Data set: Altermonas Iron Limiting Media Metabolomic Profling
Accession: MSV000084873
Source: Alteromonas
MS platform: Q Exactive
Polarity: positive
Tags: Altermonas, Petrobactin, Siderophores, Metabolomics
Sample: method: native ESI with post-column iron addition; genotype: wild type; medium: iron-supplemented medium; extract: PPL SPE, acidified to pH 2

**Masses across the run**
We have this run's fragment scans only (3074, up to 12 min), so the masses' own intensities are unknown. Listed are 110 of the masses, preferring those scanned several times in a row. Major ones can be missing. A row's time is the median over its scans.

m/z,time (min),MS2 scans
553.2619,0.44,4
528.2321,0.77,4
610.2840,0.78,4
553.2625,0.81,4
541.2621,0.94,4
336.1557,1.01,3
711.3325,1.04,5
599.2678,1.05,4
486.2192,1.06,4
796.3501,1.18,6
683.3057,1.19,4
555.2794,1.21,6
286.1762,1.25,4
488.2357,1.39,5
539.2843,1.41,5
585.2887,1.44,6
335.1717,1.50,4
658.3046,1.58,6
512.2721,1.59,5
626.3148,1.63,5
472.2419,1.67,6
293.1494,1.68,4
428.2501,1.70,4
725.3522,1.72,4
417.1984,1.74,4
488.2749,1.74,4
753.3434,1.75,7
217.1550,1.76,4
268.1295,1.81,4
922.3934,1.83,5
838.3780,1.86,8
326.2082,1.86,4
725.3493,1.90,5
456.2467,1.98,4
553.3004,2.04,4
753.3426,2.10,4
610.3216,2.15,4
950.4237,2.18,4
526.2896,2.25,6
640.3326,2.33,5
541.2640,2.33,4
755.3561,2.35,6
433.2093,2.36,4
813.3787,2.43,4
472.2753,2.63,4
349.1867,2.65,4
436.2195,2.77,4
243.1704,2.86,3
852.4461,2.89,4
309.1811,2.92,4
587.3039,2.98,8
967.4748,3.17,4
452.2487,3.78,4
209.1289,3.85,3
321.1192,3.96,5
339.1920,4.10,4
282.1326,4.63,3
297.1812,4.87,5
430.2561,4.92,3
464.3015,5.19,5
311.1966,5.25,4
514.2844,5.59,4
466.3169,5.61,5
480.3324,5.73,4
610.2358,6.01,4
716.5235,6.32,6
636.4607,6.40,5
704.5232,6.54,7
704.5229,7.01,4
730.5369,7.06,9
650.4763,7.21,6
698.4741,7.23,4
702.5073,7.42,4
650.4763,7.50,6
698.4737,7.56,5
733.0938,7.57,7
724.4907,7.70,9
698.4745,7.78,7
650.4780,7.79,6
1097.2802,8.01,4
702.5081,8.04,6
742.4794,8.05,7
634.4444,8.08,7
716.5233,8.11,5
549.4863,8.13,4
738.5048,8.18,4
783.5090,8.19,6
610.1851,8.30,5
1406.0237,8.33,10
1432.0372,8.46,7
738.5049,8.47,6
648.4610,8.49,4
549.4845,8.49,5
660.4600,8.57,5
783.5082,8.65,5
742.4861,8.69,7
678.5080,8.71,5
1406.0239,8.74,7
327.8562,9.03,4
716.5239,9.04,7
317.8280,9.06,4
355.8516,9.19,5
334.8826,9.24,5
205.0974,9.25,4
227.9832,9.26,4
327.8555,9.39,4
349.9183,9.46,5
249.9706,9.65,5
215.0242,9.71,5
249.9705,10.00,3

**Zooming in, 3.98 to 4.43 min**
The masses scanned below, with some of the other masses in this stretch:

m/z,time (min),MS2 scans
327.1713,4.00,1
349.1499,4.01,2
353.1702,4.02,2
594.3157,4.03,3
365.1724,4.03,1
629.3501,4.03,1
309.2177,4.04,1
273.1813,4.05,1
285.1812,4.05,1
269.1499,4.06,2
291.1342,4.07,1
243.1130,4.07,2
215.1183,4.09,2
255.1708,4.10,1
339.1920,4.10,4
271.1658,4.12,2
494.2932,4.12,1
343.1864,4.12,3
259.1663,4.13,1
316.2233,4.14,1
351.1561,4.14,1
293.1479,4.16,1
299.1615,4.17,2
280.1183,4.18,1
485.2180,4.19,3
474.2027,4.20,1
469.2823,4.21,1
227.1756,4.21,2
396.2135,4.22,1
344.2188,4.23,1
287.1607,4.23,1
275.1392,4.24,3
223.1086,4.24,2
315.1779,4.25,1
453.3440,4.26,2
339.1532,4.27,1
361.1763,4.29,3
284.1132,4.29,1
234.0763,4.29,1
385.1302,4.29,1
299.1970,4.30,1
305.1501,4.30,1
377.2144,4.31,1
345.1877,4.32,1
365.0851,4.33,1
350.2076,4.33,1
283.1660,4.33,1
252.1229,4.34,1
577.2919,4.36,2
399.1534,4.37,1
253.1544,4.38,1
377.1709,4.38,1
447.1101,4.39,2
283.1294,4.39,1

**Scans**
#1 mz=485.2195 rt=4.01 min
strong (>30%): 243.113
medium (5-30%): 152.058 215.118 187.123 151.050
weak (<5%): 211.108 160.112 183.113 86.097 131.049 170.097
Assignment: The ion is C28H29N4O4+. Estimated probability 0.92.
Assigned peaks: 151.050 C7H7N2O2+; 152.058 C7H8N2O2+•; 187.123 C12H15N2+; 215.118 C13H15N2O+; 243.113 C14H15N2O2+

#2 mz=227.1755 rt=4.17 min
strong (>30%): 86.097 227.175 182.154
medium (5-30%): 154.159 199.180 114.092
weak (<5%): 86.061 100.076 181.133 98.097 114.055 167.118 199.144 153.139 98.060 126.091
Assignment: The ion is C12H23N2O2+. Estimated probability 1.00.
Assigned peaks: 86.097 C5H12N+; 114.092 C6H12NO+; 154.159 C10H20N+ loss of C2H3NO2; 182.154 C11H20NO+ loss of CH3NO; 199.180 C11H23N2O+ loss of CO; 227.175 C12H23N2O2+ precursor

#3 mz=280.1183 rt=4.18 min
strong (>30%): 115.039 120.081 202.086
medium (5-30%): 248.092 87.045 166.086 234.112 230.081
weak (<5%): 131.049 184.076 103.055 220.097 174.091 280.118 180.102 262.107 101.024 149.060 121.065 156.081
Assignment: Likely formula C14H17NO5 ([M+H]+, ion C14H18NO5+). Estimated probability 0.99.
Chance of each structure for C14H17NO5 [M+H]+: 2-[(4-methoxy-4-oxobutanoyl)amino]-3-phenylpropanoic acid, COC(=O)CCC(=O)NC(Cc1ccccc1)C(=O)O (in silico) 0.19; something else 0.81
Assigned peaks: 87.045 C4H7O2+; 115.039 C5H7O3+; 120.081 C8H10N+; 166.086 C9H12NO2+; 202.086 C12H12NO2+ loss of C2H6O3; 230.081 C13H12NO3+; 234.112 C13H16NO3+ loss of CH2O2; 248.092 C13H14NO4+ loss of CH4O; 280.118 C14H18NO5+ precursor

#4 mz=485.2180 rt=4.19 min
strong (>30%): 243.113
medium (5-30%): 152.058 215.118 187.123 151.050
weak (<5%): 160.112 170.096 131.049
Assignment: The ion is C28H29N4O4+. Estimated probability 0.92.
Assigned peaks: 151.050 C7H7N2O2+; 152.058 C7H8N2O2+•; 187.123 C12H15N2+; 215.118 C13H15N2O+; 243.113 C14H15N2O2+

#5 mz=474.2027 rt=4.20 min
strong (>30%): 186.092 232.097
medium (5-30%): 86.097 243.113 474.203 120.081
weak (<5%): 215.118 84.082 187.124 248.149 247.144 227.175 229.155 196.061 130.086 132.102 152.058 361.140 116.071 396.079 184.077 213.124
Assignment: Ranked ion formulas (unconfirmed): C27H28N3O5+, score 0.66. Top candidate: [M+H]+ of C27H27N3O5. Assuming C27H28N3O5+: fragment formulas: 243.113 C14H15N2O2+, 232.097 C13H14NO3+, 215.118 C13H15N2O+, 187.124 C12H15N2+, 186.092 C12H12NO+, 120.081 C8H10N+, 86.097 C5H12N+, 84.082 C5H10N+.

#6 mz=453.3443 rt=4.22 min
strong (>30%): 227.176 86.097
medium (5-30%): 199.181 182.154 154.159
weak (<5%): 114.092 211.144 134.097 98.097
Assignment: The ion is C24H45N4O4+. Estimated probability 0.99.
Assigned peaks: 86.097 C5H12N+; 154.159 C10H20N+; 182.154 C11H20NO+; 199.181 C11H23N2O+; 227.176 C12H23N2O2+

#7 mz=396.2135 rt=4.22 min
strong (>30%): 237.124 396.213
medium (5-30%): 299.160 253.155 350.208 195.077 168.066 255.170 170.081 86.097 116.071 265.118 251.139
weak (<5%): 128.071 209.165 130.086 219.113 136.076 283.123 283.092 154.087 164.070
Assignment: Likely formula C19H29N3O6 ([M+H]+, ion C19H30N3O6+). Estimated probability 0.96. Class: Carboxylic acids and derivatives.
Assigned peaks: 86.097 C5H12N+; 116.071 C5H10NO2+; 168.066 C8H10NO3+; 170.081 C8H12NO3+; 195.077 C9H11N2O3+; 237.124 C12H17N2O3+; 251.139 C13H19N2O3+; 253.155 C13H21N2O3+; 255.170 C13H23N2O3+; 265.118 C13H17N2O4+; 299.160 C14H23N2O5+ loss of C5H7NO; 350.208 C18H28N3O4+ loss of CH2O2; 396.213 C19H30N3O6+ precursor

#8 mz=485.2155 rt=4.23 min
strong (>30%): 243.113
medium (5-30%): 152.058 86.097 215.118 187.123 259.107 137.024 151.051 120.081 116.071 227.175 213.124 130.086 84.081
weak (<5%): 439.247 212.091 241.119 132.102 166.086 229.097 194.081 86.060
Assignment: The ion is C28H29N4O4+. Estimated probability 0.92.
Assigned peaks: 84.081 C5H10N+; 86.097 C5H12N+; 116.071 C5H10NO2+; 120.081 C8H10N+; 130.086 C6H12NO2+; 137.024 C7H5O3+; 151.051 C7H7N2O2+; 152.058 C7H8N2O2+•; 187.123 C12H15N2+; 213.124 C10H17N2O3+; 215.118 C13H15N2O+; 243.113 C14H15N2O2+; 259.107 C14H15N2O3+

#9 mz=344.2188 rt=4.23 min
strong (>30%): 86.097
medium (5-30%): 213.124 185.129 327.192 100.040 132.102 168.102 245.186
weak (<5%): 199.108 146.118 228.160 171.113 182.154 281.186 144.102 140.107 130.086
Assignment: Likely formula C16H29N3O5 ([M+H]+, ion C16H30N3O5+). Estimated probability 0.86.
Assigned peaks: 86.097 C5H12N+; 100.040 C4H6NO2+; 132.102 C6H14NO2+; 168.102 C9H14NO2+; 185.129 C9H17N2O2+; 199.108 C9H15N2O3+; 213.124 C10H17N2O3+; 245.186 C12H25N2O3+ loss of C4H5NO2; 327.192 C16H27N2O5+ loss of NH3

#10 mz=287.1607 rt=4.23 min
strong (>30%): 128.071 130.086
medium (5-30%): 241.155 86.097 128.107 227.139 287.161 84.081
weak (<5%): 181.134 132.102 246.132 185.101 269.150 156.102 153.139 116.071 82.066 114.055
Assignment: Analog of Pro-ile (CCC(C)C(NC(=O)C1CCCN1)C(=O)O); mass difference +58.0055, +C2H2O2. Ion C13H23N2O5+, neutral C13H22N2O5. Treat the relationship as a lead only.
Assigned peaks: 84.081 C5H10N+; 86.097 C5H12N+; 116.071 C5H10NO2+; 128.071 C6H10NO2+; 130.086 C6H12NO2+; 132.102 C6H14NO2+; 241.155 C12H21N2O3+ loss of CH2O2; 287.161 C13H23N2O5+ precursor

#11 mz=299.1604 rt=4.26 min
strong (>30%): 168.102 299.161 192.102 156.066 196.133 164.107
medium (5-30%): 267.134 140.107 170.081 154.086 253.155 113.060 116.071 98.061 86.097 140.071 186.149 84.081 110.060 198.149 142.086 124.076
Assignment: The ion is C14H23N2O5+. Estimated probability 0.99.
Assigned peaks: 84.081 C5H10N+; 86.097 C5H12N+; 98.061 C5H8NO+; 110.060 C6H8NO+; 113.060 C6H9O2+; 116.071 C5H10NO2+; 124.076 C7H10NO+; 140.071 C7H10NO2+; 140.107 C8H14NO+; 142.086 C7H12NO2+; 154.086 C8H12NO2+; 156.066 C7H10NO3+; 164.107 C10H14NO+; 168.102 C9H14NO2+; 170.081 C8H12NO3+; 186.149 C10H20NO2+; 192.102 C11H14NO2+; 196.133 C11H18NO2+; 198.149 C11H20NO2+; 253.155 C13H21N2O3+ loss of CH2O2; 267.134 C13H19N2O4+ loss of CH4O; 299.161 C14H23N2O5+ precursor

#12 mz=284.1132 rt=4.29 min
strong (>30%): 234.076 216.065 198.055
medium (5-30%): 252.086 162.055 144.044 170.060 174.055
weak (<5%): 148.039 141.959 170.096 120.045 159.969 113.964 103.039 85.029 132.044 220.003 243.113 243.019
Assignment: Likely formula C13H17NO6 ([M+H]+, ion C13H18NO6+). Estimated probability 0.99.
Assigned peaks: 144.044 C9H6NO+; 162.055 C9H8NO2+; 170.060 C11H8NO+; 174.055 C10H8NO2+; 198.055 C12H8NO2+; 216.065 C12H10NO3+; 234.076 C12H12NO4+; 252.086 C12H14NO5+ loss of CH4O

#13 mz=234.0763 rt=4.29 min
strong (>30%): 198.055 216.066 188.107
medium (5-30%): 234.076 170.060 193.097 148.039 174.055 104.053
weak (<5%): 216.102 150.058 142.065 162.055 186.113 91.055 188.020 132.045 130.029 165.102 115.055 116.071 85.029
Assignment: The ion is C12H12NO4+. Estimated probability 1.00.
Assigned peaks: 148.039 C8H6NO2+ loss of C4H6O2; 170.060 C11H8NO+ loss of CH2O2 + H2O; 174.055 C10H8NO2+ loss of C2H4O2; 198.055 C12H8NO2+ loss of 2 H2O; 216.066 C12H10NO3+ loss of H2O; 234.076 C12H12NO4+ precursor

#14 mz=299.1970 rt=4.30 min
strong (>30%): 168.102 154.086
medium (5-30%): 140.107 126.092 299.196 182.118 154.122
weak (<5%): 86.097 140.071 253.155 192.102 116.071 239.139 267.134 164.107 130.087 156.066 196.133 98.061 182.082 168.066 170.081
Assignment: Likely formula C15H26N2O4 ([M+H]+, ion C15H27N2O4+). Estimated probability 0.94.
Assigned peaks: 86.097 C5H12N+; 126.092 C7H12NO+; 140.071 C7H10NO2+; 140.107 C8H14NO+; 154.086 C8H12NO2+; 154.122 C9H16NO+; 168.102 C9H14NO2+; 182.118 C10H16NO2+; 253.155 C13H21N2O3+ loss of C2H6O; 299.196 C15H27N2O4+ precursor

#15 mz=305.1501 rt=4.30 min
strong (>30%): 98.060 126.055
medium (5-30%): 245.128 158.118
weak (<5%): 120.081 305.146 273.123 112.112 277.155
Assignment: The ion is C16H21N2O4+. Estimated probability 0.93. Class: Carboxylic acids and derivatives.
Assigned peaks: 98.060 C5H8NO+; 126.055 C6H8NO2+; 158.118 C8H16NO2+; 245.128 C14H17N2O2+ loss of C2H4O2

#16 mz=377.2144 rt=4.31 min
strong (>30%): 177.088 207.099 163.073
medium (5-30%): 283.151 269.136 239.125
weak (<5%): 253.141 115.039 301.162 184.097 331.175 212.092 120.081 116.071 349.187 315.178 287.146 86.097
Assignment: Level 2: C14H28N6O6 | [M+H]+ | COCN(CO)c1nc(N(COC)COC)nc(N(COC)COC)n1.
Assigned peaks: 163.073 C6H7N6+; 177.088 C7H9N6+; 207.099 C8H11N6O+; 239.125 C8H19N2O6+; 253.141 C9H21N2O6+; 283.151 C11H19N6O3+; 287.146 C10H19N6O4+ loss of C4H10O2; 301.162 C11H21N6O4+ loss of C3H8O2

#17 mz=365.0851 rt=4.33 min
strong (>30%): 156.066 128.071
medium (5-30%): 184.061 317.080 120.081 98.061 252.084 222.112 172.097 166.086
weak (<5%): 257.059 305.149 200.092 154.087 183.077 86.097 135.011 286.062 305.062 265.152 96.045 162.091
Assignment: Low-mass fragments fit 156.066 C7H10NO3+, 128.071 C6H10NO2+, 120.081 C8H10N+, 98.061 C5H8NO+.

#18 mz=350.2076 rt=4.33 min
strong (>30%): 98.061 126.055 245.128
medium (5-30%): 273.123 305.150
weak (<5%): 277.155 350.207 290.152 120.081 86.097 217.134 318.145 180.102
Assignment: Ion C18H28N3O4+; neutral C18H27N3O4, RDBE 7; structure open.
Assigned peaks: 98.061 C5H8NO+; 126.055 C6H8NO2+; 245.128 C14H17N2O2+; 273.123 C15H17N2O3+; 305.150 C16H21N2O4+ loss of C2H7N; 350.207 C18H28N3O4+ precursor

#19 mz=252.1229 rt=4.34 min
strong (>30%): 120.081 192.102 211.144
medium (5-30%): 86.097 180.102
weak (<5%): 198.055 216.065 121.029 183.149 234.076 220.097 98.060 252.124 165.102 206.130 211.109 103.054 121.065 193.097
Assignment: Likely formula C13H17NO4 ([M+H]+, ion C13H18NO4+). Estimated probability 0.94.
Assigned peaks: 86.097 C5H12N+; 120.081 C8H10N+; 180.102 C10H14NO2+ loss of C3H4O2; 192.102 C11H14NO2+ loss of C2H4O2; 252.124 C13H18NO4+ precursor

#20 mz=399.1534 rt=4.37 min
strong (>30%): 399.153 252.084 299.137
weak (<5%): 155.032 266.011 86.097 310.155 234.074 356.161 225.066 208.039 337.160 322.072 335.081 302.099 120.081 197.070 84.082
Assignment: Likely formula C19H24N2O6 ([M+Na]+, ion C19H24N2NaO6+). This ion alone may not settle the call. Estimated probability 0.93.
Assigned peaks: 155.032 C5H8NaO4+; 252.084 C10H15NNaO5+; 299.137 C15H20N2NaO3+; 399.153 C19H24N2NaO6+ precursor

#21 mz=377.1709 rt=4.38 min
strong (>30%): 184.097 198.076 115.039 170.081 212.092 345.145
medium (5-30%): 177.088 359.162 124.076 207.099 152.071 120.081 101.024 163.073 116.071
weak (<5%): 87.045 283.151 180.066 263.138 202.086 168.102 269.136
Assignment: Comes out with scan 20, and together they fit one molecule, C19H24N2O6, as [M+Na]+ there and [M+H]+ here. That would make the ion C19H25N2O6+.
Assigned peaks: 101.024 C4H5O3+; 115.039 C5H7O3+; 116.071 C5H10NO2+; 120.081 C8H10N+; 124.076 C7H10NO+; 152.071 C8H10NO2+; 170.081 C8H12NO3+; 184.097 C9H14NO3+; 198.076 C9H12NO4+; 212.092 C10H14NO4+; 345.145 C18H21N2O5+ loss of CH4O; 359.162 C19H23N2O5+ loss of H2O

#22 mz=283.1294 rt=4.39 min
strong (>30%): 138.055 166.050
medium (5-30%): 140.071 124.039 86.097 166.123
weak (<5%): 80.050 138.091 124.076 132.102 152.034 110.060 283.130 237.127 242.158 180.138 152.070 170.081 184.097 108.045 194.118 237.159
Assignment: Likely formula C13H18N2O5 ([M+H]+, ion C13H19N2O5+). Estimated probability 0.75.
Assigned peaks: 80.050 C5H6N+; 86.097 C5H12N+; 124.039 C6H6NO2+; 138.055 C7H8NO2+; 140.071 C7H10NO2+; 166.050 C8H8NO3+; 166.123 C10H16NO+; 283.130 C13H19N2O5+ precursor

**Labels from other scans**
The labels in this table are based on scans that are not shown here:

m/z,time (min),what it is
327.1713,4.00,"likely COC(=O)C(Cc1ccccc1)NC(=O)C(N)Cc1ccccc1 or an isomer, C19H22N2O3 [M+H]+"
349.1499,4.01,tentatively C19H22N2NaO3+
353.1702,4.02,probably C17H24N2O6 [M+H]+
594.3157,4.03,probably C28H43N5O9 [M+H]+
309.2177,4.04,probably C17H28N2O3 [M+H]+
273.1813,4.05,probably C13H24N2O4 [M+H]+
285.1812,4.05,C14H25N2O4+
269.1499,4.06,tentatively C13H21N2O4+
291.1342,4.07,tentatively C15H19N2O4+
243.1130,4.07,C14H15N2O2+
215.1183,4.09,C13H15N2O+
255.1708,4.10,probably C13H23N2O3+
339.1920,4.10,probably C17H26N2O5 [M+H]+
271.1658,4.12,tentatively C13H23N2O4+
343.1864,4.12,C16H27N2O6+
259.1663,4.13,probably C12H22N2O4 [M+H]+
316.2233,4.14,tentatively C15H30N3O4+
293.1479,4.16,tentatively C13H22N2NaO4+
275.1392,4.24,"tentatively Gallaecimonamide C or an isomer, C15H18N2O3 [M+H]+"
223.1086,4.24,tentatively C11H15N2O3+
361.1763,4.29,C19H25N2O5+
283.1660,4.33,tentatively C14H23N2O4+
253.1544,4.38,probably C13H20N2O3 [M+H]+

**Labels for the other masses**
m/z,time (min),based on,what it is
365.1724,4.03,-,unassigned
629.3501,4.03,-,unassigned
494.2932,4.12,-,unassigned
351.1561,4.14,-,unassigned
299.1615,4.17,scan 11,C14H23N2O5+
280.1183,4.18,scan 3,probably C14H17NO5 [M+H]+
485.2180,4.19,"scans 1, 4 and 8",C28H29N4O4+
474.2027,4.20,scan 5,unassigned
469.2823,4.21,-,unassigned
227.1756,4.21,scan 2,C12H23N2O2+
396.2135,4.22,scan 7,probably C19H29N3O6 [M+H]+
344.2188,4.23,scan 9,probably C16H29N3O5 [M+H]+
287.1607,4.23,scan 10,C13H23N2O5+
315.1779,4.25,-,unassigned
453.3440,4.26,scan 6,C24H45N4O4+
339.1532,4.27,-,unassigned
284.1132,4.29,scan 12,probably C13H17NO6 [M+H]+
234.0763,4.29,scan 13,C12H12NO4+
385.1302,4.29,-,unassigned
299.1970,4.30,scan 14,probably C15H26N2O4 [M+H]+
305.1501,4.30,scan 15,C16H21N2O4+
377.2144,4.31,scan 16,"putatively COCN(CO)c1nc(N(COC)COC)nc(N(COC)COC)n1, C14H28N6O6 [M+H]+, usually a lab contaminant"
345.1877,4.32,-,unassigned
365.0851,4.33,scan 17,unassigned
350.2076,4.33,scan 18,C18H28N3O4+
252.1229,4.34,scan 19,probably C13H17NO4 [M+H]+
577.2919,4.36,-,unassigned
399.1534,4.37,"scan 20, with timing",probably [M+Na]+ of the molecule that gives 377.1709 (C19H24N2O6)
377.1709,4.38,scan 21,probably C19H24N2O6 [M+H]+
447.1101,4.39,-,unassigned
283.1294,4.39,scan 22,probably C13H18N2O5 [M+H]+

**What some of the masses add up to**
- At 4.38 min, 2 masses probably come from one molecule, C19H24N2O6: 377.1709 [M+H]+ and 399.1534 [M+Na]+.